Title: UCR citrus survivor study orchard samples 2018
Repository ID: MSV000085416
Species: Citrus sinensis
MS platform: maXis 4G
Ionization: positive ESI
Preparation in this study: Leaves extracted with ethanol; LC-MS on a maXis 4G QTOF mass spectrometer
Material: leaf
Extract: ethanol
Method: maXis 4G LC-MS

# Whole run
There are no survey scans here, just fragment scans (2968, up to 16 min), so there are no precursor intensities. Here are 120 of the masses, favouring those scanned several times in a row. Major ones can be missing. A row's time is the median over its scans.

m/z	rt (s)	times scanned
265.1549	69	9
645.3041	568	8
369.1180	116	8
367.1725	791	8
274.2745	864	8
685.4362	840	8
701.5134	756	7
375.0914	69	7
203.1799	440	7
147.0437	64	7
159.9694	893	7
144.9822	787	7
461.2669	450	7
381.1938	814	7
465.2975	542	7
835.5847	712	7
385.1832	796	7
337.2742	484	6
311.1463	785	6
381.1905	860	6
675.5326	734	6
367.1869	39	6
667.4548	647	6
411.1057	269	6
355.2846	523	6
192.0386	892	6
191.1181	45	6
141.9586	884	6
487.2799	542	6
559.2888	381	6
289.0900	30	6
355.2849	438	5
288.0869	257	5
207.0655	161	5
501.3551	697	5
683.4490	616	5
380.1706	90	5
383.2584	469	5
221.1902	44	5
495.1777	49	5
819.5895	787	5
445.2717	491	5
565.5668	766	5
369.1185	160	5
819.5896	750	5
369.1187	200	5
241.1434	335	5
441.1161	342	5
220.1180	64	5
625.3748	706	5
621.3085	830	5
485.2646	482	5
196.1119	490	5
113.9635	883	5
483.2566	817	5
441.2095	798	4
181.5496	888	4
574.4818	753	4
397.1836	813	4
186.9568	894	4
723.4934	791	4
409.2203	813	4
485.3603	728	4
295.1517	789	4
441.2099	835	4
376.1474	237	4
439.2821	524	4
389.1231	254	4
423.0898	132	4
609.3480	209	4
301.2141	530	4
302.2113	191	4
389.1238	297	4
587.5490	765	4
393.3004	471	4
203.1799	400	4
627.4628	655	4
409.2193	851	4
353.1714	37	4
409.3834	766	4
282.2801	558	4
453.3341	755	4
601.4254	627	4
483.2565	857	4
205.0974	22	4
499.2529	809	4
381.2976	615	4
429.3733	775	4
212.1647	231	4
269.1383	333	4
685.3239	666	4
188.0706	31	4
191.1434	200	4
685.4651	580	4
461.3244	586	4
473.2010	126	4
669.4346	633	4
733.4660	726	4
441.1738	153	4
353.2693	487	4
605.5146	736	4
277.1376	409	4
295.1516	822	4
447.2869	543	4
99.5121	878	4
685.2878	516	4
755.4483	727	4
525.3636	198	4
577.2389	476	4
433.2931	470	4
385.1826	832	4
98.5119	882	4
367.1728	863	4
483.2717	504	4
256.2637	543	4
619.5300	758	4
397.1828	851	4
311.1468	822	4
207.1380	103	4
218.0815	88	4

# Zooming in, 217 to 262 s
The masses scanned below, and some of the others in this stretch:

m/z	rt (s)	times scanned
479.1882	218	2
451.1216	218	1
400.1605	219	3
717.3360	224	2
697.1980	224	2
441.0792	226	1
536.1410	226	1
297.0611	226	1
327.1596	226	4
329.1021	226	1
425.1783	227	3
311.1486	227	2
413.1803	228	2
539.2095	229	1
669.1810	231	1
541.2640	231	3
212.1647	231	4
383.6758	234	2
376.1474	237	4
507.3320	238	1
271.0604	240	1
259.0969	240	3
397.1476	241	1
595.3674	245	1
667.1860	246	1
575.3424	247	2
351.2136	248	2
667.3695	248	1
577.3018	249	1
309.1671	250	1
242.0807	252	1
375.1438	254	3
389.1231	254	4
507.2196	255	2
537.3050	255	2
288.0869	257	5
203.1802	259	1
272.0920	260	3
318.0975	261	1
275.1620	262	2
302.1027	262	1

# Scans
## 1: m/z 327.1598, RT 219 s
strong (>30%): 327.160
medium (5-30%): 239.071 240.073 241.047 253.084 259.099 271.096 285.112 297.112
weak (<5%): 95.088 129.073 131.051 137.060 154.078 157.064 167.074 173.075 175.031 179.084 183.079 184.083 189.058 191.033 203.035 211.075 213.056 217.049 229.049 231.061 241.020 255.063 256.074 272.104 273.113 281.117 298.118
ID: Likely formula C20H22O4 ([M+H]+, ion C20H23O4+). Confidence 0.95.
Candidates for C20H22O4 [M+H]+, with the chance of each: Dentatin, C=CC(C)(C)c1c2c(c(OC)c3ccc(=O)oc13)C=CC(C)(C)O2 (29%); C=CC(C)(C)c1c(OC)c2c(c3ccc(=O)oc13)OC(C)(C)C=C2 (17%); other (54%)
Peak assignments: m/z 137.060 C8H9O2+; m/z 157.064 C11H9O+; m/z 203.035 C11H7O4+; m/z 211.075 C14H11O2+; m/z 217.049 C12H9O4+; m/z 229.049 C13H9O4+; m/z 239.071 C15H11O3+; m/z 271.096 C16H15O4+; m/z 273.113 C16H17O4+; m/z 281.117 C18H17O3+; m/z 285.112 C17H17O4+; m/z 297.112 C18H17O4+; m/z 327.160 C20H23O4+ (precursor)

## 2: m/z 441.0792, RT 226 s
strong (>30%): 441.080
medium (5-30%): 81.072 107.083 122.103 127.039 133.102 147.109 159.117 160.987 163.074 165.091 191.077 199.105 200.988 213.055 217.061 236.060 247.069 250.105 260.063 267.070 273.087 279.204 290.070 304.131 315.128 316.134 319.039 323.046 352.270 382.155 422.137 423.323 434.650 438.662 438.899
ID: Ion formula probably C20H18NaO10+. A better scan would help confirm this.

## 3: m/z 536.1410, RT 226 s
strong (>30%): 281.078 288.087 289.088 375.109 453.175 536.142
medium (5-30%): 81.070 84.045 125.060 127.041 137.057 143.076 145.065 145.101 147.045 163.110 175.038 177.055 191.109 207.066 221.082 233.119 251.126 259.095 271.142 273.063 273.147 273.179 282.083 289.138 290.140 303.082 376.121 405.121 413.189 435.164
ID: Likely formula C24H25NO13 ([M+H]+, ion C24H26NO13+). A better scan would help confirm this. Confidence 0.76.
Peak assignments: m/z 81.070 C6H9+; m/z 84.045 C4H6NO+; m/z 125.060 C7H9O2+; m/z 145.065 C10H9O+; m/z 145.101 C11H13+; m/z 147.045 C9H7O2+; m/z 175.038 C10H7O3+; m/z 177.055 C10H9O3+; m/z 207.066 C11H11O4+; m/z 259.095 C15H15O4+; m/z 273.063 C14H11NO5+•; m/z 288.087 C15H14NO5+; m/z 290.140 C16H20NO4+; m/z 375.109 C19H19O8+; m/z 405.121 C23H19NO6+•; m/z 536.142 C24H26NO13+ (precursor)

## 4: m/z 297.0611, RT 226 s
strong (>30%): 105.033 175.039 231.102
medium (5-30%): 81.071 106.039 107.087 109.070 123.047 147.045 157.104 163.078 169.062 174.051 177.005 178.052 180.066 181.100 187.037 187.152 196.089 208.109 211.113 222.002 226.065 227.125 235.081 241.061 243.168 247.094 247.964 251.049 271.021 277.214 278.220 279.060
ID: Ion formula probably C13H13O8+. A better scan would help confirm this. Much of the strong signal is not assigned to this ion.

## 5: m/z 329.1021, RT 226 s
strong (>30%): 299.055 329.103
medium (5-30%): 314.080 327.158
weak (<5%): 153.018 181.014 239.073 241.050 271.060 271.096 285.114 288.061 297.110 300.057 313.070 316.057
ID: Likely formula C18H16O6 ([M+H]+, ion C18H17O6+). Confidence 0.99. Likely class: Flavonoids.
Candidates for C18H16O6 [M+H]+, with the chance of each: COc1cc(OC)c2c(=O)cc(-c3ccc(O)cc3)oc2c1OC (in silico) (8%); 4'-Hydroxy-5,6,7-trimethoxyflavone, COc1cc2oc(-c3ccc(O)cc3)cc(=O)c2c(OC)c1OC (4%); other (88%)
Peak assignments: m/z 153.018 C7H5O4+; m/z 241.050 C14H9O4+; m/z 271.060 C15H11O5+; m/z 271.096 C16H15O4+; m/z 299.055 C16H11O6+; m/z 313.070 C17H13O6+; m/z 314.080 C17H14O6+•; m/z 329.103 C18H17O6+ (precursor)

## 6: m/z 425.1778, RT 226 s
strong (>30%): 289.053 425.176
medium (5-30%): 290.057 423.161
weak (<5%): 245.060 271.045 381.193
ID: Likely formula C19H30O9 ([M+Na]+, ion C19H30NaO9+). Confidence 0.94.
Candidates for C19H30O9 [M+Na]+, with the chance of each: C=CC(C)(CCC=C(C)C)OC1OC(COC(=O)CC(=O)O)C(O)C(O)C1O (22%); CC(C)=CCCC(C)=CCOC1OC(COC(=O)CC(=O)O)C(O)C(O)C1O (8%); other (70%)
Peak assignments: m/z 271.045 C11H11O8+; m/z 289.053 C9H14NaO9+; m/z 425.176 C19H30NaO9+ (precursor)

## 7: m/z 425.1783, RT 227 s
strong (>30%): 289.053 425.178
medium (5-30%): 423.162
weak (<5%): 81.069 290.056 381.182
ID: Likely formula C19H30O9 ([M+Na]+, ion C19H30NaO9+). Confidence 0.95.
Candidates for C19H30O9 [M+Na]+, with the chance of each: C=CC(C)(CCC=C(C)C)OC1OC(COC(=O)CC(=O)O)C(O)C(O)C1O (22%); CC(C)=CCCC(C)=CCOC1OC(COC(=O)CC(=O)O)C(O)C(O)C1O (8%); other (70%)
Peak assignments: m/z 81.069 C6H9+; m/z 289.053 C9H14NaO9+; m/z 425.178 C19H30NaO9+ (precursor)

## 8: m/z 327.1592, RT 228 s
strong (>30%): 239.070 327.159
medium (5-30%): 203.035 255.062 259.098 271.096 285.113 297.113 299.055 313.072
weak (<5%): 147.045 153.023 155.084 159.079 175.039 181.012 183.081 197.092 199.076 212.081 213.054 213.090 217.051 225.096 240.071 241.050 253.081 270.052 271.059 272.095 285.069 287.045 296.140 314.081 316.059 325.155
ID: Likely formula C20H22O4 ([M+H]+, ion C20H23O4+). Confidence 0.94.
Candidates for C20H22O4 [M+H]+, with the chance of each: Dentatin, C=CC(C)(C)c1c2c(c(OC)c3ccc(=O)oc13)C=CC(C)(C)O2 (27%); C=CC(C)(C)c1c(OC)c2c(c3ccc(=O)oc13)OC(C)(C)C=C2 (19%); other (54%)
Peak assignments: m/z 147.045 C9H7O2+; m/z 175.039 C10H7O3+; m/z 183.081 C13H11O+; m/z 199.076 C13H11O2+; m/z 213.054 C13H9O3+; m/z 213.090 C14H13O2+; m/z 217.051 C12H9O4+; m/z 239.070 C15H11O3+; m/z 241.050 C14H9O4+; m/z 271.096 C16H15O4+; m/z 285.113 C17H17O4+; m/z 297.113 C18H17O4+

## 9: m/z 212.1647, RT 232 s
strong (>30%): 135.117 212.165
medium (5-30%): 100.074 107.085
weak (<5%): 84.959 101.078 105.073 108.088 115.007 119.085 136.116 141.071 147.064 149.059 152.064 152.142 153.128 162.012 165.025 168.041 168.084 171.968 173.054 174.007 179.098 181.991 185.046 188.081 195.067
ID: The ion is C12H22NO2+. Confidence 0.97.
Peak assignments: m/z 107.085 C8H11+; m/z 119.085 C9H11+; m/z 135.117 C10H15+; m/z 153.128 C10H17O+; m/z 212.165 C12H22NO2+ (precursor)

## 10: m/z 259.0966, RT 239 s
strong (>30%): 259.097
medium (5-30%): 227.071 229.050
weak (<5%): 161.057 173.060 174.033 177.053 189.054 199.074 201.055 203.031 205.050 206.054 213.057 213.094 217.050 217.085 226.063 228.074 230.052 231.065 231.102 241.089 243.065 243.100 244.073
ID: The ion is C15H15O4+. Confidence 1.00.
Peak assignments: m/z 173.060 C11H9O2+; m/z 189.054 C11H9O3+; m/z 201.055 C12H9O3+; m/z 205.050 C11H9O4+; m/z 217.050 C12H9O4+; m/z 217.085 C13H13O3+; m/z 227.071 C14H11O3+; m/z 229.050 C13H9O4+; m/z 231.065 C13H11O4+; m/z 231.102 C14H15O3+; m/z 243.065 C14H11O4+; m/z 259.097 C15H15O4+ (precursor)

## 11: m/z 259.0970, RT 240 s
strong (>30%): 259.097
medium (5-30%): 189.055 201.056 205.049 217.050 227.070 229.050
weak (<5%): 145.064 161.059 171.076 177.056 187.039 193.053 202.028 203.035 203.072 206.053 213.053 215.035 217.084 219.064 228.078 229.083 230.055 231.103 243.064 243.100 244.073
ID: The ion is C15H15O4+. Confidence 1.00. Likely class: Coumarins and derivatives.
Peak assignments: m/z 145.064 C10H9O+; m/z 161.059 C10H9O2+; m/z 177.056 C10H9O3+; m/z 187.039 C11H7O3+; m/z 189.055 C11H9O3+; m/z 203.035 C11H7O4+; m/z 203.072 C12H11O3+; m/z 205.049 C11H9O4+; m/z 215.035 C12H7O4+; m/z 217.050 C12H9O4+; m/z 227.070 C14H11O3+; m/z 229.050 C13H9O4+; m/z 231.103 C14H15O3+; m/z 243.064 C14H11O4+; m/z 244.073 C14H12O4+•; m/z 259.097 C15H15O4+ (precursor)

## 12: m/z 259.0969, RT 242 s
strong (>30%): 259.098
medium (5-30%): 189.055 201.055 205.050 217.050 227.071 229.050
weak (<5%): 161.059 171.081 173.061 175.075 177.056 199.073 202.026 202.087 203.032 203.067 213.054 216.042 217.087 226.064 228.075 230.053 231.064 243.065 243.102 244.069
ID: The ion is C15H15O4+. Confidence 1.00. Likely class: Coumarins and derivatives.
Peak assignments: m/z 161.059 C10H9O2+; m/z 171.081 C12H11O+; m/z 175.075 C11H11O2+; m/z 189.055 C11H9O3+; m/z 201.055 C12H9O3+; m/z 205.050 C11H9O4+; m/z 213.054 C13H9O3+; m/z 217.050 C12H9O4+; m/z 217.087 C13H13O3+; m/z 227.071 C14H11O3+; m/z 229.050 C13H9O4+; m/z 231.064 C13H11O4+; m/z 243.065 C14H11O4+; m/z 259.098 C15H15O4+ (precursor)

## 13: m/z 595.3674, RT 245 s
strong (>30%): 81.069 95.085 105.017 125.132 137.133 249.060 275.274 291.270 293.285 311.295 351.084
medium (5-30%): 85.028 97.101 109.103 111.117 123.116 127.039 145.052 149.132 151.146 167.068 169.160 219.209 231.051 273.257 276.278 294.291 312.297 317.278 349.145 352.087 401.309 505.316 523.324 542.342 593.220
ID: Likely formula C29H54O12 ([M+H]+, ion C29H55O12+). Confidence 0.93.
Peak assignments: m/z 85.028 C4H5O2+; m/z 95.085 C7H11+; m/z 97.101 C7H13+; m/z 111.117 C8H15+; m/z 123.116 C9H15+; m/z 125.132 C9H17+; m/z 127.039 C6H7O3+; m/z 137.133 C10H17+; m/z 149.132 C11H17+; m/z 231.051 C9H11O7+; m/z 249.060 C9H13O8+; m/z 273.257 C20H33+; m/z 275.274 C20H35+; m/z 291.270 C20H35O+; m/z 293.285 C20H37O+; m/z 311.295 C20H39O2+; m/z 505.316 C29H45O7+; m/z 523.324 C29H47O8+; m/z 542.342 C29H50O9+•

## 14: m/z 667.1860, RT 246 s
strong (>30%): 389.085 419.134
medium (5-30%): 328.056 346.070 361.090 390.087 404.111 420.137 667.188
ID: Likely formula C30H34O17 ([M+H]+, ion C30H35O17+). Confidence 0.96. Likely class: Flavonoids.
Peak assignments: m/z 389.085 C19H17O9+; m/z 404.111 C20H20O9+•; m/z 419.134 C21H23O9+; m/z 667.188 C30H35O17+ (precursor)

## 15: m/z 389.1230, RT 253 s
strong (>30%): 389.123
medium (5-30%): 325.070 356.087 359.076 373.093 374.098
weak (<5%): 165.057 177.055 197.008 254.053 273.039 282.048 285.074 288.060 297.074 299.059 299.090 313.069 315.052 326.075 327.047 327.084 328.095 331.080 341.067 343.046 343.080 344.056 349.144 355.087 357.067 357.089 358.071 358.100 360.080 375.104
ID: [M+H]+ of C20H20O8: Artemetin, COc1ccc(-c2oc3cc(OC)c(OC)c(O)c3c(=O)c2OC)cc1OC, or an isomer much like it. Confidence 0.97.
Candidates for C20H20O8 [M+H]+, with the chance of each: Artemetin, COc1ccc(-c2oc3cc(OC)c(OC)c(O)c3c(=O)c2OC)cc1OC (12%); other (88%)
Peak assignments: m/z 177.055 C10H9O3+; m/z 197.008 C8H5O6+; m/z 273.039 C14H9O6+; m/z 313.069 C17H13O6+; m/z 315.052 C16H11O7+; m/z 325.070 C18H13O6+; m/z 328.095 C18H16O6+•; m/z 331.080 C17H15O7+; m/z 341.067 C18H13O7+; m/z 343.080 C18H15O7+; m/z 359.076 C18H15O8+; m/z 373.093 C19H17O8+; m/z 389.123 C20H21O8+ (precursor)

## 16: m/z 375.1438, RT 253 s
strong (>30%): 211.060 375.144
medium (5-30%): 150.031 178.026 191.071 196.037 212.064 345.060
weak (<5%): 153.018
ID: Likely formula C20H22O7 ([M+H]+, ion C20H23O7+). Confidence 0.98.
Peak assignments: m/z 150.031 C8H6O3+•; m/z 153.018 C7H5O4+; m/z 178.026 C9H6O4+•; m/z 191.071 C11H11O3+; m/z 196.037 C9H8O5+•; m/z 211.060 C10H11O5+; m/z 375.144 C20H23O7+ (precursor)

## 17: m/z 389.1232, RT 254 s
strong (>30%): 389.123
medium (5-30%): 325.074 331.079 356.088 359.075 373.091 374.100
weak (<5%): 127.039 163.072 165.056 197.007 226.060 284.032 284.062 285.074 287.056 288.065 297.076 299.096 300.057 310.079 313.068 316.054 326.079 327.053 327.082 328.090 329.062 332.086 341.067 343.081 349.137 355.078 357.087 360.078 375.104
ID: [M+H]+ of C20H20O8: Artemetin, COc1ccc(-c2oc3cc(OC)c(OC)c(O)c3c(=O)c2OC)cc1OC, or an isomer much like it. Confidence 0.99.
Candidates for C20H20O8 [M+H]+, with the chance of each: Artemetin, COc1ccc(-c2oc3cc(OC)c(OC)c(O)c3c(=O)c2OC)cc1OC (12%); other (88%)
Peak assignments: m/z 127.039 C6H7O3+; m/z 165.056 C9H9O3+; m/z 197.007 C8H5O6+; m/z 285.074 C16H13O5+; m/z 287.056 C15H11O6+; m/z 297.076 C17H13O5+; m/z 341.067 C18H13O7+; m/z 343.081 C18H15O7+; m/z 356.088 C19H16O7+•; m/z 359.075 C18H15O8+; m/z 373.091 C19H17O8+; m/z 374.100 C19H18O8+•; m/z 389.123 C20H21O8+ (precursor)

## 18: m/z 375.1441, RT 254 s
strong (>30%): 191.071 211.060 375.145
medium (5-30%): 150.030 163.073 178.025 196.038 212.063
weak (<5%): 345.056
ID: Likely formula C20H22O7 ([M+H]+, ion C20H23O7+). Confidence 0.97.
Peak assignments: m/z 191.071 C11H11O3+; m/z 196.038 C9H8O5+•; m/z 211.060 C10H11O5+; m/z 375.145 C20H23O7+ (precursor)

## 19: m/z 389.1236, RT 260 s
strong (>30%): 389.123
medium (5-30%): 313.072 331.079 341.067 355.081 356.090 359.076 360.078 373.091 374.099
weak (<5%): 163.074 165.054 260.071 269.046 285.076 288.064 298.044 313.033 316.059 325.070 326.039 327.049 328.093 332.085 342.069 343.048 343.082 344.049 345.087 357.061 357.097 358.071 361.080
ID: Level 3: C20H20O8 | [M+H]+ | 5-Demethylnobiletin or isomer | COc1ccc(-c2cc(=O)c3c(O)c(OC)c(OC)c(OC)c3o2)cc1OC Ambiguous: Artemetin (COc1ccc(-c2oc3cc(OC)c(OC)c(O)c3c(=O)c2OC)cc1OC) fits too.
Peak assignments: m/z 165.054 C9H9O3+; m/z 313.072 C17H13O6+; m/z 325.070 C18H13O6+; m/z 341.067 C18H13O7+; m/z 343.082 C18H15O7+; m/z 355.081 C19H15O7+; m/z 356.090 C19H16O7+•; m/z 357.097 C19H17O7+; m/z 359.076 C18H15O8+; m/z 373.091 C19H17O8+; m/z 374.099 C19H18O8+•; m/z 389.123 C20H21O8+ (precursor)

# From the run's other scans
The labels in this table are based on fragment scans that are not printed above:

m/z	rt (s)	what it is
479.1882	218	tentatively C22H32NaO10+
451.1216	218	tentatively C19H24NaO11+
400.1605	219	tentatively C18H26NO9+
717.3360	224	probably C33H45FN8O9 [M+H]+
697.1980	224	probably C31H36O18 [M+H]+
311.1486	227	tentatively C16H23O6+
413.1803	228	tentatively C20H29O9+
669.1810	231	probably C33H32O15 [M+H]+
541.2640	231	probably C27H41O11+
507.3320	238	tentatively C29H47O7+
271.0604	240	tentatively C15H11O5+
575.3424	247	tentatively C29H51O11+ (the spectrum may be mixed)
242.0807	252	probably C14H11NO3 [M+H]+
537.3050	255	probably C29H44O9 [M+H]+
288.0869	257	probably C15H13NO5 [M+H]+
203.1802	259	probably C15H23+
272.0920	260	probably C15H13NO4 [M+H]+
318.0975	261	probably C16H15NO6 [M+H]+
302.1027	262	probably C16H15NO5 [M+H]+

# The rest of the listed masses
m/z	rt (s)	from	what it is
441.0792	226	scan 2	tentatively C20H18NaO10+
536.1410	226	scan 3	probably C24H25NO13 [M+H]+
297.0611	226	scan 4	tentatively C13H13O8+ (the spectrum may be mixed)
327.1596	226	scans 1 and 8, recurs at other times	probably C20H22O4 [M+H]+ (perhaps background, or a peak's tail)
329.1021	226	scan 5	probably C18H16O6 [M+H]+
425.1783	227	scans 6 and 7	probably C19H30O9 [M+Na]+
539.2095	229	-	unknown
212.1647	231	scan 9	C12H22NO2+
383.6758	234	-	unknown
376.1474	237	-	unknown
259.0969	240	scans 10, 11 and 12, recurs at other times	C15H15O4+ (perhaps background, or a peak's tail)
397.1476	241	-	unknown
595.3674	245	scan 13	probably C29H54O12 [M+H]+
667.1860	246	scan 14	probably C30H34O17 [M+H]+
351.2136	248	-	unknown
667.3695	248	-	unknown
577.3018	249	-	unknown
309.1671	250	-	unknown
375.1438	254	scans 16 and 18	probably C20H22O7 [M+H]+
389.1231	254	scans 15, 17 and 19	Artemetin or an isomer, C20H20O8 [M+H]+
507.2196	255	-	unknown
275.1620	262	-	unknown